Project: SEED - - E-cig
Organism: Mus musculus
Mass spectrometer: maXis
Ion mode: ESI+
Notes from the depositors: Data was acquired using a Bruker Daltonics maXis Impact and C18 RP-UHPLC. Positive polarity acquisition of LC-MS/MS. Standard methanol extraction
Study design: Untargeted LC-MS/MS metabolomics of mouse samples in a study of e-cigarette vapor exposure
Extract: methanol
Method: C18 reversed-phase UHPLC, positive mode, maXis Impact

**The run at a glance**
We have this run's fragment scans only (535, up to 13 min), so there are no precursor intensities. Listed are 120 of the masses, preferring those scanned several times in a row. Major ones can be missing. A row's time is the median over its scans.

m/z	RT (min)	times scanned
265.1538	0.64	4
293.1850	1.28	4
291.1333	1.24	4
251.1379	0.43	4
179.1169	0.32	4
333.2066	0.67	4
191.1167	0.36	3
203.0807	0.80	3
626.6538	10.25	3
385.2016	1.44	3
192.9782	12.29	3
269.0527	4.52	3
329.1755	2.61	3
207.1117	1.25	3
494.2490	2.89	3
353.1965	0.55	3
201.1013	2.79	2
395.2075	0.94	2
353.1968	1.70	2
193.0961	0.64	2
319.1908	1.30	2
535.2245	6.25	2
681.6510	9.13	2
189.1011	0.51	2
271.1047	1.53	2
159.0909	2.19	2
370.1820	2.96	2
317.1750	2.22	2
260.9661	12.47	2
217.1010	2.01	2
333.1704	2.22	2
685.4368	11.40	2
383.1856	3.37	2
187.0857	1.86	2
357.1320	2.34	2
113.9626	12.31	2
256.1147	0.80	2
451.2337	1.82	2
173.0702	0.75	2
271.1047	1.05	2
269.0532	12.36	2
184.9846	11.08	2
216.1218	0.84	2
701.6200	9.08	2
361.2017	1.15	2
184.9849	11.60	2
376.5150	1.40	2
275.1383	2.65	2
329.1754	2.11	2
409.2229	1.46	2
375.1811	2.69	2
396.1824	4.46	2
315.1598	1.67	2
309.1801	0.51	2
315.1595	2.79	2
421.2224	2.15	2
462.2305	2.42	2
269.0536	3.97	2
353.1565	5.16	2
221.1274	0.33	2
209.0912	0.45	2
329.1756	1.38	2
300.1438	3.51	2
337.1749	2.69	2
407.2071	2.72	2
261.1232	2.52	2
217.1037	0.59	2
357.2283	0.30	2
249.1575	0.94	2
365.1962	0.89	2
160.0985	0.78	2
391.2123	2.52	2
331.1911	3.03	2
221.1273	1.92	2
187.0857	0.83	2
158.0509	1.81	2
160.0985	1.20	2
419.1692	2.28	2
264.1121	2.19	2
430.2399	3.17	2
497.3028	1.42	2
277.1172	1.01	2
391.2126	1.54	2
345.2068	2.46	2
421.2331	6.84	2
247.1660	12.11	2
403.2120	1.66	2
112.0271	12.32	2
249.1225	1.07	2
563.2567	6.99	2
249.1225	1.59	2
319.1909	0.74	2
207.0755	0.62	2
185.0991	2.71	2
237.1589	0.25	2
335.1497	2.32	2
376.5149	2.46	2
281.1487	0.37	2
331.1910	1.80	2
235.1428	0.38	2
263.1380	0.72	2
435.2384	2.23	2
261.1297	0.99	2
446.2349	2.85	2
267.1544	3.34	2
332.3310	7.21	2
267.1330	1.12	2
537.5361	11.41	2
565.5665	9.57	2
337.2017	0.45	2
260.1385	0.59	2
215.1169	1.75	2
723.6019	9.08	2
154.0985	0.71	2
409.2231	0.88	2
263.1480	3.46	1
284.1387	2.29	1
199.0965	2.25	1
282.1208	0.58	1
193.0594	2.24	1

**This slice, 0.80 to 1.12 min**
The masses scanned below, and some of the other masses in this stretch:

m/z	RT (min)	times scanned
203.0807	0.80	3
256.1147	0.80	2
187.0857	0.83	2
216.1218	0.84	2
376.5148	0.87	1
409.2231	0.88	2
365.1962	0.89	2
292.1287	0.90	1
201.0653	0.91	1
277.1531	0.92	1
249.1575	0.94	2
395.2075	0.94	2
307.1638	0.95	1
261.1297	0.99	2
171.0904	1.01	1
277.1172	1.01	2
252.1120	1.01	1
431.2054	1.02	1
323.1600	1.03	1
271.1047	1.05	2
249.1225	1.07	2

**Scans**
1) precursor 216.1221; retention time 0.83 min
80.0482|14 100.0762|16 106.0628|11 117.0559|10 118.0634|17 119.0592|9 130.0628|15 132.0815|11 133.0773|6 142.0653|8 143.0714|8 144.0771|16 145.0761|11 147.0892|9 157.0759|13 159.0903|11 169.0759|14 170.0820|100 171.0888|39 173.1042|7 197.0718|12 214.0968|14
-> Fragments with one fitting formula: 119.0592 C7H7N2+, 80.0482 C5H6N+.

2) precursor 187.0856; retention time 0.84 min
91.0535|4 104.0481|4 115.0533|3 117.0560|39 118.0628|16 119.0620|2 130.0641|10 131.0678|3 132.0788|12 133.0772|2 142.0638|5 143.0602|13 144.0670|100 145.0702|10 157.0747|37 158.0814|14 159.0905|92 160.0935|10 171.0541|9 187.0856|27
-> Ion C11H11N2O+, likely [M+H]+ of C11H10N2O; structure open. Estimated probability 0.99.
Peak assignments: 187.0856 = C11H11N2O+ precursor | 171.0541 = C10H7N2O+ loss of CH4 | 157.0747 = C10H9N2+ loss of CH2O | 143.0602 = C9H7N2+ loss of C2H4O | 142.0638 = C10H8N+ loss of CH3NO | 117.0560 = C8H7N+• | 104.0481 = C7H6N+ loss of C4H5NO | 91.0535 = C7H7+ loss of C4H4N2O
Possible structures for C11H10N2O [M+H]+ (probability): 1-methyl-5-pyridin-3-ylpyrrole-2-carbaldehyde, Cn1c(C=O)ccc1-c1cccnc1, p=0.27 | other, p=0.73

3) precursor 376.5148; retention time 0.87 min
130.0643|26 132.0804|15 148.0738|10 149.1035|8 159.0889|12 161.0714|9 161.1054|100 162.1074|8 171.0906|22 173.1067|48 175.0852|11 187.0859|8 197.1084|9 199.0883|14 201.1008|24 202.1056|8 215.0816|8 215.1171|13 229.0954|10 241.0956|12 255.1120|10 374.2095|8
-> No confident match or formula.

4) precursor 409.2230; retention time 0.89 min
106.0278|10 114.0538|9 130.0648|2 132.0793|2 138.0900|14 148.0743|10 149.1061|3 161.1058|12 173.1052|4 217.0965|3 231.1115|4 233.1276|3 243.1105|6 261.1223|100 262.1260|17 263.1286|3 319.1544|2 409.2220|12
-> Fragments with one fitting formula: 114.0538 C5H8NO2+.

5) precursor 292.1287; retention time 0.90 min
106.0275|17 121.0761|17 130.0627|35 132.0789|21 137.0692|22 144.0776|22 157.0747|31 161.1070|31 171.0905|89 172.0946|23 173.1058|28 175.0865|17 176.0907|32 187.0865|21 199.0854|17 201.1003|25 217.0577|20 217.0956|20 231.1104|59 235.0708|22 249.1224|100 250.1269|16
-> Neutral losses: HNCO to 249.1224. Fragments with one fitting formula: 157.0747 C10H9N2+.

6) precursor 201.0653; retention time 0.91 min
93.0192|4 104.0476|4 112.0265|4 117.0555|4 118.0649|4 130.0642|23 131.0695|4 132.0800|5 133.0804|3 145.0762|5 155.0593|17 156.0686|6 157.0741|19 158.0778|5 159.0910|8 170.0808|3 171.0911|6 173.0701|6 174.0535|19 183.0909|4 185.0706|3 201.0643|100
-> Neutral losses: HCN to 174.0535, CO to 173.0701, CH2O2 to 155.0593. Fragments with one fitting formula: 118.0649 C8H8N+.

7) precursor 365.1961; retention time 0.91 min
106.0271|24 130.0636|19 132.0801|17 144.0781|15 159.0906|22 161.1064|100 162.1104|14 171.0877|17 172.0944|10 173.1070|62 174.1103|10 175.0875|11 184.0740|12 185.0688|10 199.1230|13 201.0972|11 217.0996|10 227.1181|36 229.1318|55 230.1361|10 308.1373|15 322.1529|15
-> Unknown.

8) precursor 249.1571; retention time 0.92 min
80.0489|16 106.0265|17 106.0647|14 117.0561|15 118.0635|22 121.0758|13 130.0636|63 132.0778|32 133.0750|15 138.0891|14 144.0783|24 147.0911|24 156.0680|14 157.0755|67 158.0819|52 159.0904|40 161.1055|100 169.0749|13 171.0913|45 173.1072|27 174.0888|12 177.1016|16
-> Tentative composition C14H21N2O2+. Estimated probability 0.53.
Peak assignments: 177.1016 = C10H13N2O+ loss of C4H8O | 169.0749 = C11H9N2+ | 158.0819 = C10H10N2+• | 147.0911 = C9H11N2+ loss of C5H10O2 | 133.0750 = C8H9N2+ loss of C6H12O2 | 121.0758 = C7H9N2+ loss of C7H12O2 | 118.0635 = C8H8N+ loss of C6H13NO2 | 117.0561 = C8H7N+• | 106.0647 = C7H8N+ loss of C7H13NO2 | 80.0489 = C5H6N+ loss of C9H15NO2

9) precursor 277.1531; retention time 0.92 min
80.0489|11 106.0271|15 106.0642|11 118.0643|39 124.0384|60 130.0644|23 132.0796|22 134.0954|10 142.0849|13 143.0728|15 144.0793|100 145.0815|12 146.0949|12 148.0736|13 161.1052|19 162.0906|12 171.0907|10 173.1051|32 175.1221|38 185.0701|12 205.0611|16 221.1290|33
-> Tentative composition C15H21N2O3+. Estimated probability 0.53.
Peak assignments: 175.1221 = C11H15N2+ loss of C4H6O3 | 162.0906 = C10H12NO+ loss of C5H9NO2 | 148.0736 = C9H10NO+ loss of C6H11NO2 | 146.0949 = C10H12N+ loss of C5H9NO3 | 142.0849 = C7H12NO2+ loss of C8H9NO | 134.0954 = C9H12N+ loss of C6H9NO3 | 124.0384 = C6H6NO2+ loss of C9H15NO | 118.0643 = C8H8N+ loss of C7H13NO3 | 106.0642 = C7H8N+ loss of C8H13NO3 | 106.0271 = C6H4NO+ loss of C9H17NO2 | 80.0489 = C5H6N+ loss of C10H15NO3

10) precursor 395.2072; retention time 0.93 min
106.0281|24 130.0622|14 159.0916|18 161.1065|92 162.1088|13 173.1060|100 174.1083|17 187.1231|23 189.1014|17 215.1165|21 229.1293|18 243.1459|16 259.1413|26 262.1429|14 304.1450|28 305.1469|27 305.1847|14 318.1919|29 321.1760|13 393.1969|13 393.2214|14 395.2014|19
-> Neutral losses: C3H9NO2 to 304.1450.

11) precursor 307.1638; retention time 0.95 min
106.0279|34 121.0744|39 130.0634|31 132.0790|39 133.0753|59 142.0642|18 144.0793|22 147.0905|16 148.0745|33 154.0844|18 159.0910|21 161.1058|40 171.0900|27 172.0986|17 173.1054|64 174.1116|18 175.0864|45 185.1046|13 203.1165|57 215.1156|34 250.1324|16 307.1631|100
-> Fragments with one fitting formula: 147.0905 C9H11N2+, 142.0642 C10H8N+, 133.0753 C8H9N2+, 121.0744 C7H9N2+. Tentative formulas, best first: C16H23N2O4+, score 0.22.

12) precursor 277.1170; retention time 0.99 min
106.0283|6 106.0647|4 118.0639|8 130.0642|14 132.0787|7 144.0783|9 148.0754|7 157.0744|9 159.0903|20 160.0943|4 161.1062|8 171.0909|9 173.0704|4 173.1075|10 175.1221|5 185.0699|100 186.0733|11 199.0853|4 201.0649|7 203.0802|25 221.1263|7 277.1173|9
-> Reads as calcium adduct ion (CaC11H22N2O2Na+). Estimated probability 0.50.

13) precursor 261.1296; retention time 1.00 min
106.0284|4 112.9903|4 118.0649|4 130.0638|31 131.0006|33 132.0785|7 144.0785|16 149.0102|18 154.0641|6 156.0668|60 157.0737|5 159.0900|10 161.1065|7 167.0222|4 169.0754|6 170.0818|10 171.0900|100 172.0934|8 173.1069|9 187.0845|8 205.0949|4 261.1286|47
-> Unknown.

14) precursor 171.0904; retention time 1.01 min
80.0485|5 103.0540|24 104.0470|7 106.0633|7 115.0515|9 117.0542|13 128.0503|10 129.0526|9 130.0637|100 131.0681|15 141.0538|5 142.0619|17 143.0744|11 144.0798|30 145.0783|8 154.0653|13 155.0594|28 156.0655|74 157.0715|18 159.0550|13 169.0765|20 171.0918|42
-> Tentative composition C11H11N2+. The call may need more than this one scan.

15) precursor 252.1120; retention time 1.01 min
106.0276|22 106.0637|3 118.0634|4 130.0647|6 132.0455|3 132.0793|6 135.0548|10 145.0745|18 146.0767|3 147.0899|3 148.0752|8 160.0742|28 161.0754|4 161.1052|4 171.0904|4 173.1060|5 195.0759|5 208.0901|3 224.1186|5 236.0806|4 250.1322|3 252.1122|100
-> Fragments with one fitting formula: 145.0745 C9H9N2+, 106.0637 C7H8N+. Tentative formulas, best first: C15H14N3O+, score 0.25.

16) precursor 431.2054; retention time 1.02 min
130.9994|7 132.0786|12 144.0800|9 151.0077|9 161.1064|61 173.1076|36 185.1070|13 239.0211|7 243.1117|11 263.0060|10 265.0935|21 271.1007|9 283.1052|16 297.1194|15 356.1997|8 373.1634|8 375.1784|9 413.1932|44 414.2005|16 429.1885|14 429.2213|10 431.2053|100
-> Neutral losses: H2O to 413.1932.

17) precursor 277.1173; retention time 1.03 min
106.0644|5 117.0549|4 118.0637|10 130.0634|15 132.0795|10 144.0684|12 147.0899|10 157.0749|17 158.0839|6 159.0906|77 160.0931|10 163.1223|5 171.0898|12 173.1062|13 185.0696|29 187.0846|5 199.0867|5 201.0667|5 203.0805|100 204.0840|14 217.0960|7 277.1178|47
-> Reads as calcium adduct ion (CaC11H22N2O2Na+). Estimated probability 0.50.

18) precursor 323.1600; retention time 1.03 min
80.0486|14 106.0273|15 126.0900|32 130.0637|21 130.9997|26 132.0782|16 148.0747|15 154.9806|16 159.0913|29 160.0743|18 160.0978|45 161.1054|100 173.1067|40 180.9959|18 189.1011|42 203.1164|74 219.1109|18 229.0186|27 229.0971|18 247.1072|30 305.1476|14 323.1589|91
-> Fragments with one fitting formula: 80.0486 C5H6N+.

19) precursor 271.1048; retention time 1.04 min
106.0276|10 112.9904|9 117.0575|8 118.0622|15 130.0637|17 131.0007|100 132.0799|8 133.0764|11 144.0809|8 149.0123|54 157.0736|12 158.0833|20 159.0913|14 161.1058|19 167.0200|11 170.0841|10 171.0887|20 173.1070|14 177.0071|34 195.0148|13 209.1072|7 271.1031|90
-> Tentative composition C13H16N2NaO3+. This ion alone may not settle the call.

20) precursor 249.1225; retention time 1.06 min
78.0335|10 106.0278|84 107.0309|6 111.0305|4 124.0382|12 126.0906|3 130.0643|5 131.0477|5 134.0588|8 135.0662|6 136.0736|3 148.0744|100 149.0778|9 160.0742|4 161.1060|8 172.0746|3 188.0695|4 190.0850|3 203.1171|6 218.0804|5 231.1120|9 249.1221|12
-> Ion C13H17N2O3+, likely [M+H]+ of C13H16N2O3; structure open. Estimated probability 0.73.
Peak assignments: 249.1221 = C13H17N2O3+ precursor | 231.1120 = C13H15N2O2+ loss of H2O | 218.0804 = C12H12NO3+ loss of CH5N | 203.1171 = C12H15N2O+ loss of CH2O2 | 188.0695 = C11H10NO2+ loss of C2H7NO | 148.0744 = C9H10NO+ loss of C4H7NO2 | 134.0588 = C8H8NO+ loss of C5H9NO2 | 131.0477 = C9H7O+ loss of C4H10N2O2 | 124.0382 = C6H6NO2+ loss of C7H11NO | 106.0278 = C6H4NO+ loss of C7H13NO2 | 78.0335 = C5H4N+ loss of C8H13NO3

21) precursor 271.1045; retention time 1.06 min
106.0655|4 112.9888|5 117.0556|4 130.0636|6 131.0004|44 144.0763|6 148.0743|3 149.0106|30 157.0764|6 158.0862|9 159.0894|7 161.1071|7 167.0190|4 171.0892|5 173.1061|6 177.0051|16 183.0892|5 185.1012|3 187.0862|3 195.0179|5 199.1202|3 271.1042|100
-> Appears at about the same time as scan 20, and together they fit one molecule, C13H16N2O3, as [M+H]+ there and [M+Na]+ here. So this ion is probably C13H16N2NaO3+.

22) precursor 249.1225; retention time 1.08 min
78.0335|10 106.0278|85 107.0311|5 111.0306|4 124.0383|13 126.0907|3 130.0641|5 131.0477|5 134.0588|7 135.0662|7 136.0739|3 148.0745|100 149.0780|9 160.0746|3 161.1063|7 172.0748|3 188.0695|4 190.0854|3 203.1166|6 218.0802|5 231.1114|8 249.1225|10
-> Ion C13H17N2O3+, likely [M+H]+ of C13H16N2O3; structure open. Estimated probability 0.73.
Peak assignments: 249.1225 = C13H17N2O3+ precursor | 231.1114 = C13H15N2O2+ loss of H2O | 218.0802 = C12H12NO3+ loss of CH5N | 203.1166 = C12H15N2O+ loss of CH2O2 | 148.0745 = C9H10NO+ loss of C4H7NO2 | 134.0588 = C8H8NO+ loss of C5H9NO2 | 131.0477 = C9H7O+ loss of C4H10N2O2 | 124.0383 = C6H6NO2+ loss of C7H11NO | 106.0278 = C6H4NO+ loss of C7H13NO2 | 78.0335 = C5H4N+ loss of C8H13NO3

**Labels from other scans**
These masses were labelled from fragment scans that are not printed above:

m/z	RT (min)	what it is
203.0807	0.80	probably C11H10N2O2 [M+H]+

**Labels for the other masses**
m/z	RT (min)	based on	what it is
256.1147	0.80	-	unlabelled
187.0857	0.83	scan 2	probably C11H10N2O [M+H]+
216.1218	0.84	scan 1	unlabelled
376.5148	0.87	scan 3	unlabelled
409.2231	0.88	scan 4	unlabelled
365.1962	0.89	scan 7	unlabelled
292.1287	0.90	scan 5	unlabelled
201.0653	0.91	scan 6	unlabelled
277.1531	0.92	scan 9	tentatively C15H21N2O3+
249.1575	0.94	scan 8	tentatively C14H21N2O2+
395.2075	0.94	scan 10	unlabelled
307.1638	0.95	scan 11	unlabelled
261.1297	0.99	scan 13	unlabelled
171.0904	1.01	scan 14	tentatively C11H11N2+
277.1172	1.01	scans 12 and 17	probably a calcium adduct ion
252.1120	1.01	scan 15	unlabelled
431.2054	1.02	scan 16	unlabelled
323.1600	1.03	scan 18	unlabelled
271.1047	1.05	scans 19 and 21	tentatively C13H16N2NaO3+
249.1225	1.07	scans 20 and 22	probably C13H16N2O3 [M+H]+